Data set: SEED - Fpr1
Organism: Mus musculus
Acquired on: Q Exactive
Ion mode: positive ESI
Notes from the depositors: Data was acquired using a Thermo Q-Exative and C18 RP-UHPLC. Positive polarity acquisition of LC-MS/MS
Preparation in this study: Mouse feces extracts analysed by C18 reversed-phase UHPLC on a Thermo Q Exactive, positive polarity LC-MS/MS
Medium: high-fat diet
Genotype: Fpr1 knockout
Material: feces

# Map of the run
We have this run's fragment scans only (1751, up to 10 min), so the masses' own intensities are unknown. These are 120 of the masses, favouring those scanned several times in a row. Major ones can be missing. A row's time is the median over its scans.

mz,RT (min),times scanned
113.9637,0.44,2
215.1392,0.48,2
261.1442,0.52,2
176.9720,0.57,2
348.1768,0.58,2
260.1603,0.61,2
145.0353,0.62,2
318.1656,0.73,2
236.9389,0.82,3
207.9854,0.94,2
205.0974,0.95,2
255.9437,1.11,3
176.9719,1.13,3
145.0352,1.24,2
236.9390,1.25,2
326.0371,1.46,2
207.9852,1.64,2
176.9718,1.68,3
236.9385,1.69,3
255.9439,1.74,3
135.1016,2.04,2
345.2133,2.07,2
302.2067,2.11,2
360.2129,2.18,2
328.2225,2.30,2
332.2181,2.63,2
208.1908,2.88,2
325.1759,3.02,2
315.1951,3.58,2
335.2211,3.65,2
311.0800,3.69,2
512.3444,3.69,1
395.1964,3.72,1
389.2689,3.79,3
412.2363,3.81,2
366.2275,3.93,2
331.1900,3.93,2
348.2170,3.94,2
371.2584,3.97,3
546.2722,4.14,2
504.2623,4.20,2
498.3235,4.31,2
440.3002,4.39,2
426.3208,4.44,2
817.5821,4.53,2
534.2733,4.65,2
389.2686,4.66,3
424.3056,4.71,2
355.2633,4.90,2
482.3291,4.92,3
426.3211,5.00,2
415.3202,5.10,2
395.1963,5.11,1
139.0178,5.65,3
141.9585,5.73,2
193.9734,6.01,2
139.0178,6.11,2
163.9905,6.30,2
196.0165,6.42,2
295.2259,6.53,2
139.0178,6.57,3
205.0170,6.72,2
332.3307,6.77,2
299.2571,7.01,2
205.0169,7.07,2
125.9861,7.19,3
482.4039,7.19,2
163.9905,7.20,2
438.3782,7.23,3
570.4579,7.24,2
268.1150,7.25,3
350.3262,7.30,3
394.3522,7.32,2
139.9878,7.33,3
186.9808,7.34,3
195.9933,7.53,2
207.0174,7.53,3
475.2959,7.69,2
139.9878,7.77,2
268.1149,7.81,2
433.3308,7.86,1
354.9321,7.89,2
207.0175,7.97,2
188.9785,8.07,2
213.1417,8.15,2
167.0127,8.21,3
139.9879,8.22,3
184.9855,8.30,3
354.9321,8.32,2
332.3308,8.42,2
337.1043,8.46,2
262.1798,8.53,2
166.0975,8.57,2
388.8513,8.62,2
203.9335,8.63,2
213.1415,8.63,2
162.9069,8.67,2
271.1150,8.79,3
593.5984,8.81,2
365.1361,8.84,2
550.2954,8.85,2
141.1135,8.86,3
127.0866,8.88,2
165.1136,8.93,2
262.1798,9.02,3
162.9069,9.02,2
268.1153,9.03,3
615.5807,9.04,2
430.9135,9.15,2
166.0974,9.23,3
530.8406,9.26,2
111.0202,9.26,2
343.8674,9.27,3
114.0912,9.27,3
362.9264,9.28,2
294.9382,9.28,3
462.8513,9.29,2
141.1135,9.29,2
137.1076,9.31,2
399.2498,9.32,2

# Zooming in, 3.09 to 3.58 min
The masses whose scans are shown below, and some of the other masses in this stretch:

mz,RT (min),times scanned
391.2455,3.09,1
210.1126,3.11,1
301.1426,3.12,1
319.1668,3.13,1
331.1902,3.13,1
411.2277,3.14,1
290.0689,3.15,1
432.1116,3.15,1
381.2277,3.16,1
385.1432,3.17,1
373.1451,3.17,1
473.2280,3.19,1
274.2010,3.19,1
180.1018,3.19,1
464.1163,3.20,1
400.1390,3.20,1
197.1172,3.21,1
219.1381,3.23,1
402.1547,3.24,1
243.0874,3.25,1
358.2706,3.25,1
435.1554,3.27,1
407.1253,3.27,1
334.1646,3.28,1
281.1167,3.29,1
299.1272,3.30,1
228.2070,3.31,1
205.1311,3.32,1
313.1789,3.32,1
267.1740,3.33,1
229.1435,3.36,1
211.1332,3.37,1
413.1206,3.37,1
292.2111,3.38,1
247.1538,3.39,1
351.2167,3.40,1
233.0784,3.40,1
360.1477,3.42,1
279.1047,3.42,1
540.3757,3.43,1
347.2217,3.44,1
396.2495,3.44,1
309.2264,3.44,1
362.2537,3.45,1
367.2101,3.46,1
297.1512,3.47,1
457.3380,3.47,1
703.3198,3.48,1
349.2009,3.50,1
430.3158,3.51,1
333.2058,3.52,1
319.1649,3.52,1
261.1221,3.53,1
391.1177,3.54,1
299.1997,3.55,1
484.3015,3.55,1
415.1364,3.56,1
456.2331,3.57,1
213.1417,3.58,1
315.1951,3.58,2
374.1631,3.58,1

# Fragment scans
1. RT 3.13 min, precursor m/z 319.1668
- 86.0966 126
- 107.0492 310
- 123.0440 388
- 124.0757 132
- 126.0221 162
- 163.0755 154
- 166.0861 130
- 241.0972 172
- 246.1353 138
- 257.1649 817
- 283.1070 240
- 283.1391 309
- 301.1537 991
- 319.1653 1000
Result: By mass alone: 124.0757 C7H10NO+, 123.0440 C7H7O2+, 107.0492 C7H7O+, 86.0966 C5H12N+.

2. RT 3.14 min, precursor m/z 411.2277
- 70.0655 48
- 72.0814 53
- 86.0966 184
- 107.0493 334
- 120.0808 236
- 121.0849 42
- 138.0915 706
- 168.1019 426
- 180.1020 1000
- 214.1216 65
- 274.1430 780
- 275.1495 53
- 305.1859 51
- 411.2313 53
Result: C24H31N2O4+; most likely C24H30N2O4 as [M+H]+. No structure assigned.
Peaks:
m/z 411.2313 C24H31N2O4+ precursor
m/z 305.1859 C17H25N2O3+
m/z 274.1430 C16H20NO3+
m/z 180.1020 C10H14NO2+
m/z 168.1019 C9H14NO2+
m/z 138.0915 C8H12NO+
m/z 120.0808 C8H10N+
m/z 107.0493 C7H7O+
m/z 86.0966 C5H12N+
m/z 72.0814 C4H10N+
m/z 70.0655 C4H8N+

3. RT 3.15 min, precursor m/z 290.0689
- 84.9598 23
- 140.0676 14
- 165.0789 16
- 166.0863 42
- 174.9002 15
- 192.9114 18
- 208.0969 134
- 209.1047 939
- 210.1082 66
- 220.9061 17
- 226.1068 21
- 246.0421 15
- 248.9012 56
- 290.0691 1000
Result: Ranked ion formulas (unconfirmed): C11H16NO6S+ 0.62. Top candidate: [M+H]+ of C11H15NO6S. Assuming C11H16NO6S+: peaks explained: 208.0969 C11H14NO3+, 166.0863 C9H12NO2+.

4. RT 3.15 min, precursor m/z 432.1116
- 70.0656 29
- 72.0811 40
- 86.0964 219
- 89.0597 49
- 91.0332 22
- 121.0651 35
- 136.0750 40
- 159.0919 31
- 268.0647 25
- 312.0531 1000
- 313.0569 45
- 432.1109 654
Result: By mass alone: 86.0964 C5H12N+. Commonly read as 86.0964 (leucine or isoleucine immonium), though other structures fit. Ranked ion formulas (unconfirmed): C21H22NO7S+ 0.35.

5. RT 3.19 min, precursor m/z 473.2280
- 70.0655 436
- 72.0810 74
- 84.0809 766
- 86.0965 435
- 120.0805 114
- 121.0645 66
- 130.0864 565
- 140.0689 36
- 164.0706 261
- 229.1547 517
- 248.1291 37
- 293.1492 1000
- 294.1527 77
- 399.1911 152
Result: Ranked ion formulas (unconfirmed): C25H33N2O7+ 0.73. Assuming C25H33N2O7+: assigned product ions: 399.1911 C22H27N2O5+, 293.1492 C15H21N2O4+, 229.1547 C11H21N2O3+, 164.0706 C9H10NO2+, 130.0864 C6H12NO2+, 121.0645 C8H9O+, 120.0805 C8H10N+, 86.0965 C5H12N+, 84.0809 C5H10N+, 72.0810 C4H10N+, 70.0655 C4H8N+.

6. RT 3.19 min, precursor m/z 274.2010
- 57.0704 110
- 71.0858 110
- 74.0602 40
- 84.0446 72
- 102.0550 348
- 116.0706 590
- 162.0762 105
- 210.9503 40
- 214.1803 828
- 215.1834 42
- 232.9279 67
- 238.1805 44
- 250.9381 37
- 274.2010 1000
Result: C14H28NO4+; most likely C14H27NO4 as [M+H]+. No structure assigned. Likely class: Carboxylic acids and derivatives.
Peaks:
m/z 274.2010 C14H28NO4+ precursor
m/z 238.1805 C14H24NO2+
m/z 214.1803 C12H24NO2+
m/z 162.0762 C6H12NO4+
m/z 116.0706 C5H10NO2+
m/z 102.0550 C4H8NO2+
m/z 84.0446 C4H6NO+
m/z 74.0602 C3H8NO+
m/z 71.0858 C5H11+
m/z 57.0704 C4H9+

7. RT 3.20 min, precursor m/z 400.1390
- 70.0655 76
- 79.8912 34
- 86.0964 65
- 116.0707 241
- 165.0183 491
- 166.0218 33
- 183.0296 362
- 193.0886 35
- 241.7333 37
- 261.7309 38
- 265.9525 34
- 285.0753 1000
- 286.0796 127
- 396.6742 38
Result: The ion is C21H22NO7+. Likely class: Flavonoids.
Peaks:
m/z 285.0753 C16H13O5+
m/z 183.0296 C8H7O5+
m/z 165.0183 C8H5O4+
m/z 116.0707 C5H10NO2+
m/z 86.0964 C5H12N+
m/z 70.0655 C4H8N+

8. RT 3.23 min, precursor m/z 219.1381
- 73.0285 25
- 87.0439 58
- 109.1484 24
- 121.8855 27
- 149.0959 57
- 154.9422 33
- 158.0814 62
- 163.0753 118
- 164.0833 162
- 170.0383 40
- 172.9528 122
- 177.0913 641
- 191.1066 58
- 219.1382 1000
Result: The ion is C14H19O2+.
Ranked candidates for C14H18O2 [M+H]+:
2,2,7,7-tetramethyl-3,6-dihydrofuro[3,2-g][1]benzofuran, CC1(C)Cc2ccc3c(c2O1)OC(C)(C)C3 23%
2,2-dimethyl-7-(2-methylprop-2-enoxy)-3H-1-benzofuran, C=C(C)COc1cccc2c1OC(C)(C)C2 17%
not listed 60%
Peaks:
m/z 219.1382 C14H19O2+ precursor
m/z 191.1066 C12H15O2+
m/z 177.0913 C11H13O2+
m/z 164.0833 C10H12O2+•
m/z 163.0753 C10H11O2+
m/z 149.0959 C10H13O+
m/z 87.0439 C4H7O2+

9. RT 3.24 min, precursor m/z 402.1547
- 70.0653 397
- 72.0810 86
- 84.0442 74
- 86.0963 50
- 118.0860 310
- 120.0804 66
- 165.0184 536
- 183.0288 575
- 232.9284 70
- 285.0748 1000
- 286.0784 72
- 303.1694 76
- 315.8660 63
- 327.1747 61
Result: Tentative composition C21H24NO7+.
Peaks:
m/z 285.0748 C16H13O5+
m/z 183.0288 C8H7O5+
m/z 165.0184 C8H5O4+

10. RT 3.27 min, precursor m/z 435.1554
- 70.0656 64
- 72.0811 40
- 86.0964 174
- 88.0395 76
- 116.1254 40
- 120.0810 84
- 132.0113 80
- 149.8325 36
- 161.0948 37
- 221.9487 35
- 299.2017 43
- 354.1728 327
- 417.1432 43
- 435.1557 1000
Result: C19H28N2NaO6S+; most likely C19H28N2O6S as [M+Na]+. No structure assigned. This ion alone may not settle the call.
Peaks:
m/z 435.1557 C19H28N2NaO6S+ precursor
m/z 354.1728 C18H28NO4S+
m/z 132.0113 C4H6NO2S+
m/z 120.0810 C8H10N+
m/z 88.0395 C3H6NO2+
m/z 86.0964 C5H12N+
m/z 72.0811 C4H10N+
m/z 70.0656 C4H8N+

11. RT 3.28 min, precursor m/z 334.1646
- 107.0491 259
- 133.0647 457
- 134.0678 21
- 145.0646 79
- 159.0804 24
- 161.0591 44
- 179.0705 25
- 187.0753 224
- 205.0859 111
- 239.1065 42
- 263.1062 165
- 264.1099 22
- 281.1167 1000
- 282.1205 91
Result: The ion is C18H24NO5+.
Peaks:
m/z 281.1167 C18H17O3+
m/z 263.1062 C18H15O2+
m/z 239.1065 C16H15O2+
m/z 205.0859 C12H13O3+
m/z 187.0753 C12H11O2+
m/z 161.0591 C10H9O2+
m/z 145.0646 C10H9O+
m/z 133.0647 C9H9O+
m/z 107.0491 C7H7O+

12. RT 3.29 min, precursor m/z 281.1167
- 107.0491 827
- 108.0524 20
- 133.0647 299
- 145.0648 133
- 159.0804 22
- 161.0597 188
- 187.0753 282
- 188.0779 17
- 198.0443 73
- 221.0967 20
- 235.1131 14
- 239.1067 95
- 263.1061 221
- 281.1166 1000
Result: The ion is C18H17O3+.
Peaks:
m/z 281.1166 C18H17O3+ precursor
m/z 263.1061 C18H15O2+
m/z 239.1067 C16H15O2+
m/z 187.0753 C12H11O2+
m/z 161.0597 C10H9O2+
m/z 145.0648 C10H9O+
m/z 133.0647 C9H9O+
m/z 107.0491 C7H7O+

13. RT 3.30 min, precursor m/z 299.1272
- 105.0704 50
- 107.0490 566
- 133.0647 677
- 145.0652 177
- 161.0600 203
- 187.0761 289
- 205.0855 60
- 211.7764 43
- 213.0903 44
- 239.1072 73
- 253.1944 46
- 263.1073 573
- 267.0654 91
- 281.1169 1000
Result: [M+H]+ of Enterolactone (C18H18O4); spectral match. O=C1OCC(Cc2cccc(O)c2)C1Cc1cccc(O)c1.
Peaks:
m/z 281.1169 C18H17O3+
m/z 263.1073 C18H15O2+
m/z 239.1072 C16H15O2+
m/z 205.0855 C12H13O3+
m/z 187.0761 C12H11O2+
m/z 161.0600 C10H9O2+
m/z 145.0652 C10H9O+
m/z 133.0647 C9H9O+
m/z 107.0490 C7H7O+ (*Cc1cccc(O)c1)

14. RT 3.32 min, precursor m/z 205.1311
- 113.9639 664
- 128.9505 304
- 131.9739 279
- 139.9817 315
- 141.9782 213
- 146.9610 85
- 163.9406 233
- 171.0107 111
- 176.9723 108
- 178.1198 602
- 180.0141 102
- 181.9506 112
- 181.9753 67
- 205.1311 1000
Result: Tentative composition C10H18N2NaO+. Much of the strong signal is not assigned to this ion.

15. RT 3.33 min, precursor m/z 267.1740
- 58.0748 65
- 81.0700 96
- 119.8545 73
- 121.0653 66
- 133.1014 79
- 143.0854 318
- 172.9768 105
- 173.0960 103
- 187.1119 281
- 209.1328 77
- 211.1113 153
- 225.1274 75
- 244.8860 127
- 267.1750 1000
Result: The ion is C19H23O+.
Peaks:
m/z 267.1750 C19H23O+ precursor
m/z 225.1274 C16H17O+
m/z 211.1113 C15H15O+
m/z 209.1328 C16H17+
m/z 187.1119 C13H15O+
m/z 173.0960 C12H13O+
m/z 143.0854 C11H11+
m/z 133.1014 C10H13+
m/z 121.0653 C8H9O+
m/z 81.0700 C6H9+

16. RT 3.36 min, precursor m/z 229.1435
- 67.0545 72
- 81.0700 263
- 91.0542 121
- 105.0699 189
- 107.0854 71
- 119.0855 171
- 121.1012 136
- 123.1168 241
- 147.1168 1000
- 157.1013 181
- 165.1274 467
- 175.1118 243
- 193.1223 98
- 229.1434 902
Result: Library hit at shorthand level: FA 12:2;O2 | C12H20O4 | [M+H]+.
Peaks:
m/z 229.1434 C12H21O4+ precursor
m/z 193.1223 C12H17O2+
m/z 175.1118 C12H15O+
m/z 165.1274 C11H17O+
m/z 157.1013 C12H13+
m/z 147.1168 C11H15+
m/z 123.1168 C9H15+
m/z 121.1012 C9H13+
m/z 119.0855 C9H11+
m/z 107.0854 C8H11+
m/z 105.0699 C8H9+
m/z 91.0542 C7H7+
m/z 81.0700 C6H9+
m/z 67.0545 C5H7+

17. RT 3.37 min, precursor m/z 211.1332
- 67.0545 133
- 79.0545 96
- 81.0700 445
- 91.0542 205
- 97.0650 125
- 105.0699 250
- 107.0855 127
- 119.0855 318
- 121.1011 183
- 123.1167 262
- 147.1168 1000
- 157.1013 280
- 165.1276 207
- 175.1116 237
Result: Comes out with scan 16, and together they fit one molecule, C12H20O4, as [M+H]+ there and [M+H-H2O]+ here. That would make the ion C12H19O3+.
Peaks:
m/z 175.1116 C12H15O+
m/z 165.1276 C11H17O+
m/z 157.1013 C12H13+
m/z 147.1168 C11H15+
m/z 123.1167 C9H15+
m/z 121.1011 C9H13+
m/z 119.0855 C9H11+
m/z 107.0855 C8H11+
m/z 105.0699 C8H9+
m/z 97.0650 C6H9O+
m/z 91.0542 C7H7+
m/z 81.0700 C6H9+
m/z 79.0545 C6H7+
m/z 67.0545 C5H7+

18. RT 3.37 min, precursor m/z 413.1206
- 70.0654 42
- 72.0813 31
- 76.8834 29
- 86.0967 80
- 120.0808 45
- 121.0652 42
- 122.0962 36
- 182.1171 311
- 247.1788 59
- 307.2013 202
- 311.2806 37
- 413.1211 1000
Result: By mass alone: 122.0962 C8H12N+, 121.0652 C8H9O+, 120.0808 C8H10N+, 86.0967 C5H12N+, 72.0813 C4H10N+, 70.0654 C4H8N+. Commonly read as 86.0967 (leucine or isoleucine immonium), though other structures fit.

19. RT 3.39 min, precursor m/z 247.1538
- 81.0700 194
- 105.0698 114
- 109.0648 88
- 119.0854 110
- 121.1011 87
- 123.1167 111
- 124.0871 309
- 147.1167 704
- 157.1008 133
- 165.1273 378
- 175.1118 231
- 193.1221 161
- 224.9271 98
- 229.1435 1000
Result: C12H23O5+; most likely C12H22O5 as [M+H]+. No structure assigned.
Peaks:
m/z 229.1435 C12H21O4+
m/z 193.1221 C12H17O2+
m/z 175.1118 C12H15O+
m/z 165.1273 C11H17O+
m/z 157.1008 C12H13+
m/z 147.1167 C11H15+
m/z 123.1167 C9H15+
m/z 121.1011 C9H13+
m/z 119.0854 C9H11+
m/z 109.0648 C7H9O+
m/z 105.0698 C8H9+
m/z 81.0700 C6H9+

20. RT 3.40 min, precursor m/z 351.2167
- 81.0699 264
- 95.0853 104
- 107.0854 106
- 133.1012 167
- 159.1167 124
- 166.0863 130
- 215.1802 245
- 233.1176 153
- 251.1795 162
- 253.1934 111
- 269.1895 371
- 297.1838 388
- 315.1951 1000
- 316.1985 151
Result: C20H31O5+; most likely C20H30O5 as [M+H]+. No structure assigned.
Peaks:
m/z 315.1951 C20H27O3+
m/z 297.1838 C20H25O2+
m/z 269.1895 C19H25O+
m/z 251.1795 C19H23+
m/z 233.1176 C14H17O3+
m/z 215.1802 C16H23+
m/z 159.1167 C12H15+
m/z 133.1012 C10H13+
m/z 107.0854 C8H11+
m/z 95.0853 C7H11+
m/z 81.0699 C6H9+

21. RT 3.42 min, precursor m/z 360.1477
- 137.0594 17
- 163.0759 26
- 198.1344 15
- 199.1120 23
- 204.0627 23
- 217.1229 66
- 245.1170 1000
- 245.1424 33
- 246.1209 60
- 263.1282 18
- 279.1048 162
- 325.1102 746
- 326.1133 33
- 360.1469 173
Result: C16H26NO6S+; most likely C16H22O6S as [M+NH4]+. No structure assigned.
Ranked candidates for C16H22O6S [M+NH4]+:
C=C1CC(O)C2C(CS(=O)OC)C(=O)OC2C2C(C)C(=O)CC12 15%
CC1CC2OC(=O)C(CS(C)(=O)=O)C2C(O)C2(C)C(=O)C=CC12 7%
C=C1CC(O)C2C(CS(C)(=O)=O)C(=O)OC2C2C(C)C(=O)CC12 7%
not listed 71%
Peaks:
m/z 360.1469 C16H26NO6S+ precursor
m/z 325.1102 C16H21O5S+
m/z 279.1048 C15H19O3S+
m/z 245.1170 C15H17O3+
m/z 217.1229 C14H17O2+

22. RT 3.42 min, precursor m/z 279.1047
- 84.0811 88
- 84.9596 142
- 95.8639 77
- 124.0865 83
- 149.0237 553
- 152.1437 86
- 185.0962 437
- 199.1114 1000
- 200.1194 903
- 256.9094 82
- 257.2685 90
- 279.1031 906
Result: Ranked ion formulas (unconfirmed): C15H19O3S+ 0.84. Top candidate: [M+H]+ of C15H18O3S. Assuming C15H19O3S+: fragments: 199.1114 C14H15O+, 185.0962 C13H13O+, 149.0237 C8H5O3+.

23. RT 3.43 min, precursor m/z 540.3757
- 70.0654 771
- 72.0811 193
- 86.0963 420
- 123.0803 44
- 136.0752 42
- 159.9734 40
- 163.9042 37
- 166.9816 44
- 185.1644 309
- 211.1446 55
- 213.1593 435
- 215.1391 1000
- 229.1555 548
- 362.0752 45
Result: C27H50N5O6+; most likely C27H49N5O6 as [M+H]+. No structure assigned. Likely class: Polypeptides.
Peaks:
m/z 229.1555 C11H21N2O3+
m/z 215.1391 C10H19N2O3+
m/z 213.1593 C11H21N2O2+
m/z 211.1446 C11H19N2O2+
m/z 185.1644 C10H21N2O+
m/z 136.0752 C8H10NO+
m/z 123.0803 C8H11O+
m/z 86.0963 C5H12N+
m/z 72.0811 C4H10N+
m/z 70.0654 C4H8N+

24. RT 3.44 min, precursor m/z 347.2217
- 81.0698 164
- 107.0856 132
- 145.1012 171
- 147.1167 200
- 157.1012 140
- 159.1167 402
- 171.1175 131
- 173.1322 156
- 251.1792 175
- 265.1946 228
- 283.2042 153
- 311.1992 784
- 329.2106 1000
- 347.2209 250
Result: The ion is C21H31O4+. Likely class: Steroids and steroid derivatives.
Ranked candidates for C21H30O4 [M+H]+:
CC12CCC(O)CC1=CCC1C2CCC2(C)C1CC1OC12C(=O)CO 22%
CC1OC(=O)C23CCC4C(CC=C5CC(O)CCC54C)C2(O)CCC13 6%
not listed 72%
Peaks:
m/z 347.2209 C21H31O4+ precursor
m/z 329.2106 C21H29O3+
m/z 265.1946 C20H25+
m/z 251.1792 C19H23+
m/z 173.1322 C13H17+
m/z 171.1175 C13H15+
m/z 159.1167 C12H15+
m/z 157.1012 C12H13+
m/z 147.1167 C11H15+
m/z 145.1012 C11H13+
m/z 107.0856 C8H11+
m/z 81.0698 C6H9+

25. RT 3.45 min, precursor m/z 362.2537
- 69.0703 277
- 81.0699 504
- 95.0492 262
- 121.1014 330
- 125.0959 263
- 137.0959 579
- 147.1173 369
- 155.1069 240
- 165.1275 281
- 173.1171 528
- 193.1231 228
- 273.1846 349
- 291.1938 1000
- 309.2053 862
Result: The ion is C18H36NO6+.
Peaks:
m/z 309.2053 C18H29O4+
m/z 273.1846 C18H25O2+
m/z 193.1231 C12H17O2+
m/z 173.1171 C9H17O3+
m/z 165.1275 C11H17O+
m/z 155.1069 C9H15O2+
m/z 147.1173 C11H15+
m/z 137.0959 C9H13O+
m/z 125.0959 C8H13O+
m/z 121.1014 C9H13+
m/z 95.0492 C6H7O+
m/z 81.0699 C6H9+
m/z 69.0703 C5H9+

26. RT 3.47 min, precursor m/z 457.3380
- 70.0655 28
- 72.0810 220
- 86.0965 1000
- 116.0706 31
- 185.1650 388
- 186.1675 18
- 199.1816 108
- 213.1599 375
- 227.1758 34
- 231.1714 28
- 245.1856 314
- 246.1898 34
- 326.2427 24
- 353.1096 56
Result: C23H45N4O5+; most likely C23H44N4O5 as [M+H]+. No structure assigned.
Peaks:
m/z 245.1856 C12H25N2O3+
m/z 213.1599 C11H21N2O2+
m/z 185.1650 C10H21N2O+
m/z 86.0965 C5H12N+
m/z 72.0810 C4H10N+

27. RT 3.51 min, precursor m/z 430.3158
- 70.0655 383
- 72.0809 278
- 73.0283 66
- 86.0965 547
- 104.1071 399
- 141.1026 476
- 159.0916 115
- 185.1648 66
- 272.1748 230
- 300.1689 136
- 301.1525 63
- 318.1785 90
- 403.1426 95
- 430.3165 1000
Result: By mass alone: 159.0916 C10H11N2+, 141.1026 C7H13N2O+, 104.1071 C5H14NO+, 86.0965 C5H12N+, 73.0283 C3H5O2+, 72.0809 C4H10N+, 70.0655 C4H8N+. Commonly read as 159.0916 (tryptophan immonium), 104.1071 (choline), 86.0965 (leucine or isoleucine immonium), though other structures fit.

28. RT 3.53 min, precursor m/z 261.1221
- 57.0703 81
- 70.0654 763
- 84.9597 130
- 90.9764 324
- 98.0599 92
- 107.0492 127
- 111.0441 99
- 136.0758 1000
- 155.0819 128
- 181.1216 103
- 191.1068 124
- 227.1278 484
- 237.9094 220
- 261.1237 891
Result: [M+H]+ of C14H16N2O3; probably cyclo(tyrosyl-prolyl), O=C1NC(Cc2ccc(O)cc2)C(=O)N2CCCC12 or a near isomer. Likely class: Carboxylic acids and derivatives.
Peaks:
m/z 261.1237 C14H17N2O3+ precursor
m/z 191.1068 C12H15O2+
m/z 155.0819 C7H11N2O2+
m/z 136.0758 C8H10NO+
m/z 111.0441 C6H7O2+
m/z 107.0492 C7H7O+
m/z 98.0599 C5H8NO+
m/z 70.0654 C4H8N+
m/z 57.0703 C4H9+

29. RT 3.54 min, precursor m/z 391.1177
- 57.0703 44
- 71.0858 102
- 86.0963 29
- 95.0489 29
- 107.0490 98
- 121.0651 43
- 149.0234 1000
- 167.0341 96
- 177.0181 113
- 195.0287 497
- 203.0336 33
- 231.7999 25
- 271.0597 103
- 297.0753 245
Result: Tentative composition C23H19O6+.
Ranked candidates for C23H20O7 [M+H-H2O]+:
Rhinacanthin D, CC(C)(COC(=O)c1ccc2c(c1)OCO2)CC1=C(O)c2ccccc2C(=O)C1=O 29%
not listed 71%
Peaks:
m/z 297.0753 C17H13O5+
m/z 271.0597 C15H11O5+
m/z 195.0287 C9H7O5+
m/z 177.0181 C9H5O4+
m/z 167.0341 C8H7O4+
m/z 149.0234 C8H5O3+
m/z 121.0651 C8H9O+
m/z 107.0490 C7H7O+
m/z 57.0703 C4H9+

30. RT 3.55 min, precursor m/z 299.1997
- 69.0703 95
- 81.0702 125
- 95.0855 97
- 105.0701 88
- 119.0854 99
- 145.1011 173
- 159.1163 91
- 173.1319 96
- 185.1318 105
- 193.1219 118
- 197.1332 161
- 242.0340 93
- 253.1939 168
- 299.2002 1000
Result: The ion is C20H27O2+.
Ranked candidates for C20H28O3 [M+H-H2O]+:
CC(C)(O)c1ccc2c(c1)CCC1C(C)(C(=O)O)CCCC21C 35%
not listed 65%
Peaks:
m/z 299.2002 C20H27O2+ precursor
m/z 197.1332 C15H17+
m/z 193.1219 C12H17O2+
m/z 185.1318 C14H17+
m/z 173.1319 C13H17+
m/z 159.1163 C12H15+
m/z 145.1011 C11H13+
m/z 119.0854 C9H11+
m/z 105.0701 C8H9+
m/z 95.0855 C7H11+
m/z 81.0702 C6H9+
m/z 69.0703 C5H9+

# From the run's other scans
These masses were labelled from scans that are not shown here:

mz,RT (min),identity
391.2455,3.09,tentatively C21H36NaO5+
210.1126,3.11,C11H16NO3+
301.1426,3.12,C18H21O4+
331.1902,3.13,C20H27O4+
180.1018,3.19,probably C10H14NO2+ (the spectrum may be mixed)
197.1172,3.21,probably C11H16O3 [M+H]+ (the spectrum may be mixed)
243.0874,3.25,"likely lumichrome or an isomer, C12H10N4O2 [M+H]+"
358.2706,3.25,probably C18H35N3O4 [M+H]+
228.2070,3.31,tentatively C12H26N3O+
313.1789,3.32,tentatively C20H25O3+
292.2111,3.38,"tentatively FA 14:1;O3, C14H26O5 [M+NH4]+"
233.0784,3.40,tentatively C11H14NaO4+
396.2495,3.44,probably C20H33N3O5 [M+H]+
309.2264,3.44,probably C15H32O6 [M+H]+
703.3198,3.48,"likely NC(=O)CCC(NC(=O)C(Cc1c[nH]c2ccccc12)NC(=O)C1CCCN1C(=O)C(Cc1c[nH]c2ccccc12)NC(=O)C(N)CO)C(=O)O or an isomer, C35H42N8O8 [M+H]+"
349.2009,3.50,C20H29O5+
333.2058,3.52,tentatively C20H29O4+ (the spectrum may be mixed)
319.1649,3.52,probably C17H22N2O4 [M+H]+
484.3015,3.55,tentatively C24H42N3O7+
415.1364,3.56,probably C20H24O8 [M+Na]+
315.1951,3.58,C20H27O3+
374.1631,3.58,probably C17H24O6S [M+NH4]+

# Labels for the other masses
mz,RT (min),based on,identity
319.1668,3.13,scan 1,unknown
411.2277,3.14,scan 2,probably C24H30N2O4 [M+H]+
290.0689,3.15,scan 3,unknown
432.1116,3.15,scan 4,unknown
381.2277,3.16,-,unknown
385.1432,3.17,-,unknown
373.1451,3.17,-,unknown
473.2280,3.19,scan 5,unknown
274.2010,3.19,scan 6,probably C14H27NO4 [M+H]+
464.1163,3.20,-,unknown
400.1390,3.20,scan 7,C21H22NO7+
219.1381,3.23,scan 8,C14H19O2+
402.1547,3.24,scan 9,tentatively C21H24NO7+
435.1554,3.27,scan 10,probably C19H28N2O6S [M+Na]+
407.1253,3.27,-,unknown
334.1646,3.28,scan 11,C18H24NO5+
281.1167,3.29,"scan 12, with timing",probably [M+H-H2O]+ of the molecule that gives 299.1272 (putatively Enterolactone)
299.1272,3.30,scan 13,"putatively Enterolactone, C18H18O4 [M+H]+"
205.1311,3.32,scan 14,tentatively C10H18N2NaO+ (the spectrum may be mixed)
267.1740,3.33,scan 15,C19H23O+
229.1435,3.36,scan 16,"putatively FA 12:2;O2, C12H20O4 [M+H]+"
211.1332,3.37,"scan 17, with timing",probably [M+H-H2O]+ of the molecule that gives 229.1435 (putatively FA 12:2;O2)
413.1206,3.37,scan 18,unknown
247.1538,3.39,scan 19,probably C12H22O5 [M+H]+
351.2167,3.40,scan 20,probably C20H30O5 [M+H]+
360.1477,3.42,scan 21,probably C16H22O6S [M+NH4]+
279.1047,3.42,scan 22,unknown
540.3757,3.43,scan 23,probably C27H49N5O6 [M+H]+
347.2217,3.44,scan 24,C21H31O4+
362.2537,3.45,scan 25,C18H36NO6+
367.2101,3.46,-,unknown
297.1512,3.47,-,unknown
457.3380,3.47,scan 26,probably C23H44N4O5 [M+H]+
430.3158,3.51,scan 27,unknown
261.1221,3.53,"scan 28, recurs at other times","likely cyclo(tyrosyl-prolyl) or an isomer, C14H16N2O3 [M+H]+ (perhaps background, or a peak's tail)"
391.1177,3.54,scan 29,tentatively C23H19O6+
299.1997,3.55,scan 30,C20H27O2+
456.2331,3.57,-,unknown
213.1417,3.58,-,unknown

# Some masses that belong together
- At 3.30 min, 2 masses probably come from one molecule, putatively Enterolactone (C18H18O4): 299.1272 [M+H]+ and 281.1167 [M+H-H2O]+.
- At 3.36 min, 2 masses probably come from one molecule, putatively FA 12:2;O2 (C12H20O4): 229.1435 [M+H]+ and 211.1332 [M+H-H2O]+.